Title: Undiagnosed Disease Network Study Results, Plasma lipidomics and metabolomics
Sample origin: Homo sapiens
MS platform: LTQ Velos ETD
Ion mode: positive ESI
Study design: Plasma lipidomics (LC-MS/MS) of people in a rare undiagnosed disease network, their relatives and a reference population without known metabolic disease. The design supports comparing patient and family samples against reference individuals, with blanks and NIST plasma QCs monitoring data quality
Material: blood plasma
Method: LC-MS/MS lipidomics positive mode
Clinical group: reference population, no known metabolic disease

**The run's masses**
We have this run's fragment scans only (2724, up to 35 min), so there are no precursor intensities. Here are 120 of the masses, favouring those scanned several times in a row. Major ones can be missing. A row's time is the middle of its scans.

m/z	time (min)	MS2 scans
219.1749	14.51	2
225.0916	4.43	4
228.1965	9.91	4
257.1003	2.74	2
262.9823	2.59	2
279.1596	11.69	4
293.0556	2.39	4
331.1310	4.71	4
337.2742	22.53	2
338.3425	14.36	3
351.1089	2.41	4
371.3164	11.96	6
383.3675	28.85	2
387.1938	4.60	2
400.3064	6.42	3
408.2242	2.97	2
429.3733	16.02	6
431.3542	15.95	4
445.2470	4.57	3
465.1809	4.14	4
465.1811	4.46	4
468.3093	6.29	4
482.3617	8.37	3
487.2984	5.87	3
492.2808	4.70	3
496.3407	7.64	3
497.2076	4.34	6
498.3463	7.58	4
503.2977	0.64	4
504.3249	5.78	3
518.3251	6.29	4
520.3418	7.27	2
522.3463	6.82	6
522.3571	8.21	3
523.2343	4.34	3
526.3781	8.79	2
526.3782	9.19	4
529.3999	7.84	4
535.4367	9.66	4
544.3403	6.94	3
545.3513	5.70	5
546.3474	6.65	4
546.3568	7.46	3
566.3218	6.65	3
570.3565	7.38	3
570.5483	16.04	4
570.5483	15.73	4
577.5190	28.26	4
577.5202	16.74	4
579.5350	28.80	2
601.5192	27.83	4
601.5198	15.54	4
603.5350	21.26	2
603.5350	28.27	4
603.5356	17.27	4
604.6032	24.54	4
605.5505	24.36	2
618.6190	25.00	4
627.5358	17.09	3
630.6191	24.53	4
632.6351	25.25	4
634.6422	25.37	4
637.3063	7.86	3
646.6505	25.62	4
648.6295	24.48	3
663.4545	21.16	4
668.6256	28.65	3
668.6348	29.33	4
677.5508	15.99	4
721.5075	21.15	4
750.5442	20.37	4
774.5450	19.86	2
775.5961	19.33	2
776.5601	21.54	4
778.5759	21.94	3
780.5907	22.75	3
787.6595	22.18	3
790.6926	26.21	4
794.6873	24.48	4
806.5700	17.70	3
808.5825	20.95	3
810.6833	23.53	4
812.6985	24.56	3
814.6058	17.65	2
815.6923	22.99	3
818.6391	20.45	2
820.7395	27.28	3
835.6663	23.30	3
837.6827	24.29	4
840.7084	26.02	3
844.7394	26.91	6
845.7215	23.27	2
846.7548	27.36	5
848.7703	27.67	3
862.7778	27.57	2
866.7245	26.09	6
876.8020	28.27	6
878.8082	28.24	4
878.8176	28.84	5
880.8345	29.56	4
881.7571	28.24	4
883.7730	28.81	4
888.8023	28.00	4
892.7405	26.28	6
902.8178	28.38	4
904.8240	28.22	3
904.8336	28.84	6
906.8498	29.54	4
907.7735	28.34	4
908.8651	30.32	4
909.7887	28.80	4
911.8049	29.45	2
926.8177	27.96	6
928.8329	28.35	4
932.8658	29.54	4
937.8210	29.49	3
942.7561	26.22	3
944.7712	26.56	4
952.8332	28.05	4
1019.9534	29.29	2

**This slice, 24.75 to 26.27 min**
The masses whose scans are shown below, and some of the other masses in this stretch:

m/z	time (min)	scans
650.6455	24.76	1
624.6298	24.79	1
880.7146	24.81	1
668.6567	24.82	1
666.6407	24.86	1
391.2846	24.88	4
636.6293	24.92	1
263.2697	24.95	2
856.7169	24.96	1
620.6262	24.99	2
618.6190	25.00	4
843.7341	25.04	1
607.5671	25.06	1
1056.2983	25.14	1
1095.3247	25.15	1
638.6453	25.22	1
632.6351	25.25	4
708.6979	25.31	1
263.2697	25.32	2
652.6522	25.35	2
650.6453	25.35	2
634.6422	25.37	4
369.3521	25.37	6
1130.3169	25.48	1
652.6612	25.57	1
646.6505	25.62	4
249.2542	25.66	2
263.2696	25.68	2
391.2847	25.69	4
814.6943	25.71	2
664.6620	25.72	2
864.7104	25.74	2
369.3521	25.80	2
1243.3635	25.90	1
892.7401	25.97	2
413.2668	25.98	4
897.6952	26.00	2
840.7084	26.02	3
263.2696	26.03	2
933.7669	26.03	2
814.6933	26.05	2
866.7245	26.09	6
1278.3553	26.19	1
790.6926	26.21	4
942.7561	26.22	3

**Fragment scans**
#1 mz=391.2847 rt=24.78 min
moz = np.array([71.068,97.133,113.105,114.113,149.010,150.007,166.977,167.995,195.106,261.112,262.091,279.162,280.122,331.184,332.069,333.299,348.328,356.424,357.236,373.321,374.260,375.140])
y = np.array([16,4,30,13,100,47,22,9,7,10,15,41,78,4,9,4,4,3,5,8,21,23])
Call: Tentative composition C24H39O4+. This scan alone may not settle the call. Much of the strong signal is not assigned to this ion.

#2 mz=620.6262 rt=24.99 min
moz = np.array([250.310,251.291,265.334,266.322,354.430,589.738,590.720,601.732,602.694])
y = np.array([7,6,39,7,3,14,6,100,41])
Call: Reads as inorganic or metal-containing ion. This scan alone may not settle the call.

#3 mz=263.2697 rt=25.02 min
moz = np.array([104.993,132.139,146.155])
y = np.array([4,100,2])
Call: Tentative composition C14H35N2O2+.
Assigned peaks:
  132.139 = C7H18NO+

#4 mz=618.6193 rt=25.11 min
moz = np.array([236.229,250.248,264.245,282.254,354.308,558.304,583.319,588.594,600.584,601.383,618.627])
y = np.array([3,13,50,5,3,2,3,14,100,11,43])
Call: C41H80NO2+; most likely C41H81NO3 as [M+H-H2O]+. No structure assigned. Likely class: Sphingolipids. This scan alone may not settle the call.
Assigned peaks:
  600.584 = C41H76O2+•
  618.627 = precursor

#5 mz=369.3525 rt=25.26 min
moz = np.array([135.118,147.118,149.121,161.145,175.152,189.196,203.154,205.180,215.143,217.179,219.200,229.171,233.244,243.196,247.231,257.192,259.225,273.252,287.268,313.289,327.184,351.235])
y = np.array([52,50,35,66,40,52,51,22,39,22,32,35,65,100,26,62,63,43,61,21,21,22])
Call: Tentative composition C27H45+. This scan alone may not settle the call. Much of the strong signal is not assigned to this ion.

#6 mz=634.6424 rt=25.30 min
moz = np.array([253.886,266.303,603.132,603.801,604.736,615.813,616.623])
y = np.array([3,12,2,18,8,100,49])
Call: Tentative composition C42H82NO2+. What was isolated is the M+2 isotope of that ion.

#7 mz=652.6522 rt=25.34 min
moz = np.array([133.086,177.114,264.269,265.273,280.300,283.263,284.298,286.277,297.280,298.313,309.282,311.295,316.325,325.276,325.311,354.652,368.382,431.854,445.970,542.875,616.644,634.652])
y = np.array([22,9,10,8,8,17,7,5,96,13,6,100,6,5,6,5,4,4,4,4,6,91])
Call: Tentatively the lipid Cer 42:1;O2 (C42H83NO3, [M+H]+). What was isolated is the M+2 isotope of that ion.

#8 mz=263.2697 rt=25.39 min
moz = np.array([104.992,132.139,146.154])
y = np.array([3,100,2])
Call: Tentative composition C14H35N2O2+.
Assigned peaks:
  132.139 = C7H18NO+

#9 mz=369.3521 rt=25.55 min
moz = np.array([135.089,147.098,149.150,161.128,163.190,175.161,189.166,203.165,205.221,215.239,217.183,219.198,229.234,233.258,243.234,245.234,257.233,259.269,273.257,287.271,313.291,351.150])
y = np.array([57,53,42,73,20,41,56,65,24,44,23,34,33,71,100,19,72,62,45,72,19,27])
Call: The ion is C27H45+. This scan alone may not settle the call. Much of the strong signal is not assigned to this ion.

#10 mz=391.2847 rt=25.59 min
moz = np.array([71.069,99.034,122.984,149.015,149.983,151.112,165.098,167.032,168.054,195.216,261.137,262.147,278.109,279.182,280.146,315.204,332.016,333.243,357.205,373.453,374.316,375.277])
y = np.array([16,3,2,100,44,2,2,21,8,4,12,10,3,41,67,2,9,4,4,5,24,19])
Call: The ion is C24H39O4+. This scan alone may not settle the call. Much of the strong signal is not assigned to this ion.

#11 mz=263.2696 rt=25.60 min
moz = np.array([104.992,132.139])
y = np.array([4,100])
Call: Tentative composition C14H35N2O2+.
Assigned peaks:
  132.139 = C7H18NO+

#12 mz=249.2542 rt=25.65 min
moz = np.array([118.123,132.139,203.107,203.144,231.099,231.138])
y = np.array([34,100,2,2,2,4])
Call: Low-mass fragments fit 132.139 C7H18NO+, 118.123 C6H16NO+.

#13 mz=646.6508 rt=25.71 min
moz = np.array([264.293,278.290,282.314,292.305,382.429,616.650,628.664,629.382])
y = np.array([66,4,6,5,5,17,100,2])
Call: Tentative composition C43H84NO2+. This scan alone may not settle the call. Much of the strong signal is not assigned to this ion.

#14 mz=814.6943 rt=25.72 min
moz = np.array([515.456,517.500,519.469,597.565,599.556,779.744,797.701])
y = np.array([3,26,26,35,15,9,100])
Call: The ion is C51H92NO6+. This scan alone may not settle the call.

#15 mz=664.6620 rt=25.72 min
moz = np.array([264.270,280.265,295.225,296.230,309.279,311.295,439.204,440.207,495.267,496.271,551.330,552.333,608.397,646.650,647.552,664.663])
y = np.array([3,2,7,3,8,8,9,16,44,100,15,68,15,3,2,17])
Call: Tentative composition C43H86NO3+. Much of the strong signal is not assigned to this ion.

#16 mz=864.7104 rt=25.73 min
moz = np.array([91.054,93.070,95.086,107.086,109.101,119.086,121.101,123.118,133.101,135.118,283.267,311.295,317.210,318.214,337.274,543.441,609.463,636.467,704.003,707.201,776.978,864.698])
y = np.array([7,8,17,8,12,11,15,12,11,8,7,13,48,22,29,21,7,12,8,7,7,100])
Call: Tentative composition C55H94NO6+. Likely class: Glycerolipids.
Assigned peaks:
  91.054 = C7H7+
  93.070 = C7H9+
  95.086 = C7H11+
  107.086 = C8H11+
  109.101 = C8H13+
  119.086 = C9H11+
  121.101 = C9H13+
  123.118 = C9H15+
  133.101 = C10H13+
  311.295 = C20H39O2+
  337.274 = C21H37O3+
  543.441 = C35H59O4+

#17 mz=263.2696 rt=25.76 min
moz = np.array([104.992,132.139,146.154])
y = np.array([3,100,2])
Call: Tentative composition C14H35N2O2+.
Assigned peaks:
  132.139 = C7H18NO+

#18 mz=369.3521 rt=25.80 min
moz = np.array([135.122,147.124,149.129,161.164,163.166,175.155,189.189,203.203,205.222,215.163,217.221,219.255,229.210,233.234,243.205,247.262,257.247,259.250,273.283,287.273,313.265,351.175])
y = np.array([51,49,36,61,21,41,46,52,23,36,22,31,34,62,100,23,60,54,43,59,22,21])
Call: Tentative composition C27H45+. This scan alone may not settle the call. Much of the strong signal is not assigned to this ion.

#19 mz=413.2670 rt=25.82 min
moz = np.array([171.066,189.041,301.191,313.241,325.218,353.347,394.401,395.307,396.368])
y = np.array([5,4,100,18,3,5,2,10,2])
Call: Tentative composition C24H38NaO4+. This scan alone may not settle the call.

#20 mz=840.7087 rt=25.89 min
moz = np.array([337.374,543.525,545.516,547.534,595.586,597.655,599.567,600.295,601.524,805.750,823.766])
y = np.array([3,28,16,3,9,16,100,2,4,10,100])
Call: The ion is C53H94NO6+. Likely class: Glycerolipids. This scan alone may not settle the call.
Assigned peaks:
  545.516 = C33H69O5+
  599.567 = C40H73NO2+•

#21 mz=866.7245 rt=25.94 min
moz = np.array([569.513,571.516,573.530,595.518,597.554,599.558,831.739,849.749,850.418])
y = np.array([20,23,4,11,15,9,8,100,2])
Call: Tentative composition C55H96NO6+. Much of the strong signal is not assigned to this ion.

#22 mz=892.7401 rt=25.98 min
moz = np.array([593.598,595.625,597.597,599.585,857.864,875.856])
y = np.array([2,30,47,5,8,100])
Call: Tentative composition C57H98NO6+. This scan alone may not settle the call. Much of the strong signal is not assigned to this ion.

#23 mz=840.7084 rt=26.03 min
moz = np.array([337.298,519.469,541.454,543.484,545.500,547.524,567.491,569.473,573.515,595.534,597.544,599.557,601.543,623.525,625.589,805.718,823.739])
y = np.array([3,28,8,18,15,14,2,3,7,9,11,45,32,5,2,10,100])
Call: Tentative composition C53H94NO6+.

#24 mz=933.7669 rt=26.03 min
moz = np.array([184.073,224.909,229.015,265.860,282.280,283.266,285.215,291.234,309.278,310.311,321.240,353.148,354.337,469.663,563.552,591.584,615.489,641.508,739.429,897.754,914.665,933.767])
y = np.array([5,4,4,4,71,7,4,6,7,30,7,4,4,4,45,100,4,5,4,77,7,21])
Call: Tentative composition C59H101N2O6+. Another ion of the same compound would help confirm this.
Assigned peaks:
  282.280 = C18H36NO+
  291.234 = C19H31O2+
  310.311 = C20H40NO+
  321.240 = C15H33N2O5+
  563.552 = C36H71N2O2+
  591.584 = C38H75N2O2+
  615.489 = C41H63N2O2+
  933.767 = precursor

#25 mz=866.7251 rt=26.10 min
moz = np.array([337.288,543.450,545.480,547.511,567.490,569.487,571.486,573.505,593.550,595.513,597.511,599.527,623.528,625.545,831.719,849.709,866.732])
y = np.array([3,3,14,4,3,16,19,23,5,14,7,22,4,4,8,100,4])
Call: Tentative composition C55H96NO6+.

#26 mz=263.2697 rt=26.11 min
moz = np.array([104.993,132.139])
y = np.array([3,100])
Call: Tentative composition C14H35N2O2+.
Assigned peaks:
  132.139 = C7H18NO+

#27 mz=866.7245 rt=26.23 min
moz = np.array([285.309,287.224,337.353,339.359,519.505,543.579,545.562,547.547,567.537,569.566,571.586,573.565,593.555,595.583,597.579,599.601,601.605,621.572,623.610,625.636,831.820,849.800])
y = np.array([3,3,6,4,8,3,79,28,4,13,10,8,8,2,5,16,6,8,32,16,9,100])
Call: Tentative composition C55H96NO6+.

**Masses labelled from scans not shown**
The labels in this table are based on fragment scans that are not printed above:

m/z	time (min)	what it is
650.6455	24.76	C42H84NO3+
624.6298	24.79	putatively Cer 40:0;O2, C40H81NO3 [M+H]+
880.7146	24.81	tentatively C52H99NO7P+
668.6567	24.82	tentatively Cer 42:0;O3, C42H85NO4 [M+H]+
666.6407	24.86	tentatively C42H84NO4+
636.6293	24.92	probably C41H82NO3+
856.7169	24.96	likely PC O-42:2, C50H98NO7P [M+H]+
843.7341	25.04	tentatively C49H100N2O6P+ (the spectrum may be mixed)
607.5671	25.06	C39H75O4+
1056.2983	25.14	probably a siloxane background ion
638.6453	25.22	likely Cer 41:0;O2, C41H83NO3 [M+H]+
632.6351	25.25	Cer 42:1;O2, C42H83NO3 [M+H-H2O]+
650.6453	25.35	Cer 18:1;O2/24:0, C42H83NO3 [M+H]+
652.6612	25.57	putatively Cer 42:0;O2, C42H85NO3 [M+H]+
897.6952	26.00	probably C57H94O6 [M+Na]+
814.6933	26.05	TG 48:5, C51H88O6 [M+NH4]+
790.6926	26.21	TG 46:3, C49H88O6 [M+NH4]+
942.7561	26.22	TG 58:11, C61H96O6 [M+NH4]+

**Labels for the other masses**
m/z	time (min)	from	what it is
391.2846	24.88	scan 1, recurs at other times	tentatively C24H39O4+ (the spectrum may be mixed) (perhaps background, or a peak's tail)
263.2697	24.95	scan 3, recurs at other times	tentatively C14H35N2O2+ (perhaps background, or a peak's tail)
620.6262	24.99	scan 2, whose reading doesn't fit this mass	unlabelled
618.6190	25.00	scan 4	probably C41H81NO3 [M+H-H2O]+
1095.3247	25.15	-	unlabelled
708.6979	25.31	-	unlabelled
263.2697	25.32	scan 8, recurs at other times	tentatively C14H35N2O2+ (perhaps background, or a peak's tail)
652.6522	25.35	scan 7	perhaps an isotope peak of C42H84NO3+
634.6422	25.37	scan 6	perhaps an isotope peak of C42H82NO2+
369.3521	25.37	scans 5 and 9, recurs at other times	tentatively C27H45+ (the spectrum may be mixed) (perhaps background, or a peak's tail)
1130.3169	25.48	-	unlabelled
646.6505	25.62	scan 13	tentatively C43H84NO2+ (the spectrum may be mixed)
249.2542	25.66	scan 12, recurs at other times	unlabelled (perhaps background, or a peak's tail)
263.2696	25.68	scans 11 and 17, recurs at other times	tentatively C14H35N2O2+ (perhaps background, or a peak's tail)
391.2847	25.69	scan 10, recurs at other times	probably C24H39O4+ (the spectrum may be mixed) (perhaps background, or a peak's tail)
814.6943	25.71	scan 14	probably C51H92NO6+
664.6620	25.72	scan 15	tentatively C43H86NO3+ (the spectrum may be mixed)
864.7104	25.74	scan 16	tentatively C55H94NO6+
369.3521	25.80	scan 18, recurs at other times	tentatively C27H45+ (the spectrum may be mixed) (perhaps background, or a peak's tail)
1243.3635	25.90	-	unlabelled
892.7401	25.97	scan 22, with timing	probably [M+NH4]+ of the molecule that gives 897.6952 (C57H94O6)
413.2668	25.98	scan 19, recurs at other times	tentatively C24H38NaO4+ (perhaps background, or a peak's tail)
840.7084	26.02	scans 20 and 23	probably C53H94NO6+
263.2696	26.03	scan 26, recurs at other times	tentatively C14H35N2O2+ (perhaps background, or a peak's tail)
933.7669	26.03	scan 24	tentatively C59H101N2O6+
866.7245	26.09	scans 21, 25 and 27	tentatively C55H96NO6+ (the spectrum may be mixed)
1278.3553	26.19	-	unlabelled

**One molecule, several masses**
- At 26.00 min, 2 masses probably come from one molecule, C57H94O6: 897.6952 [M+Na]+ and 892.7401 [M+NH4]+.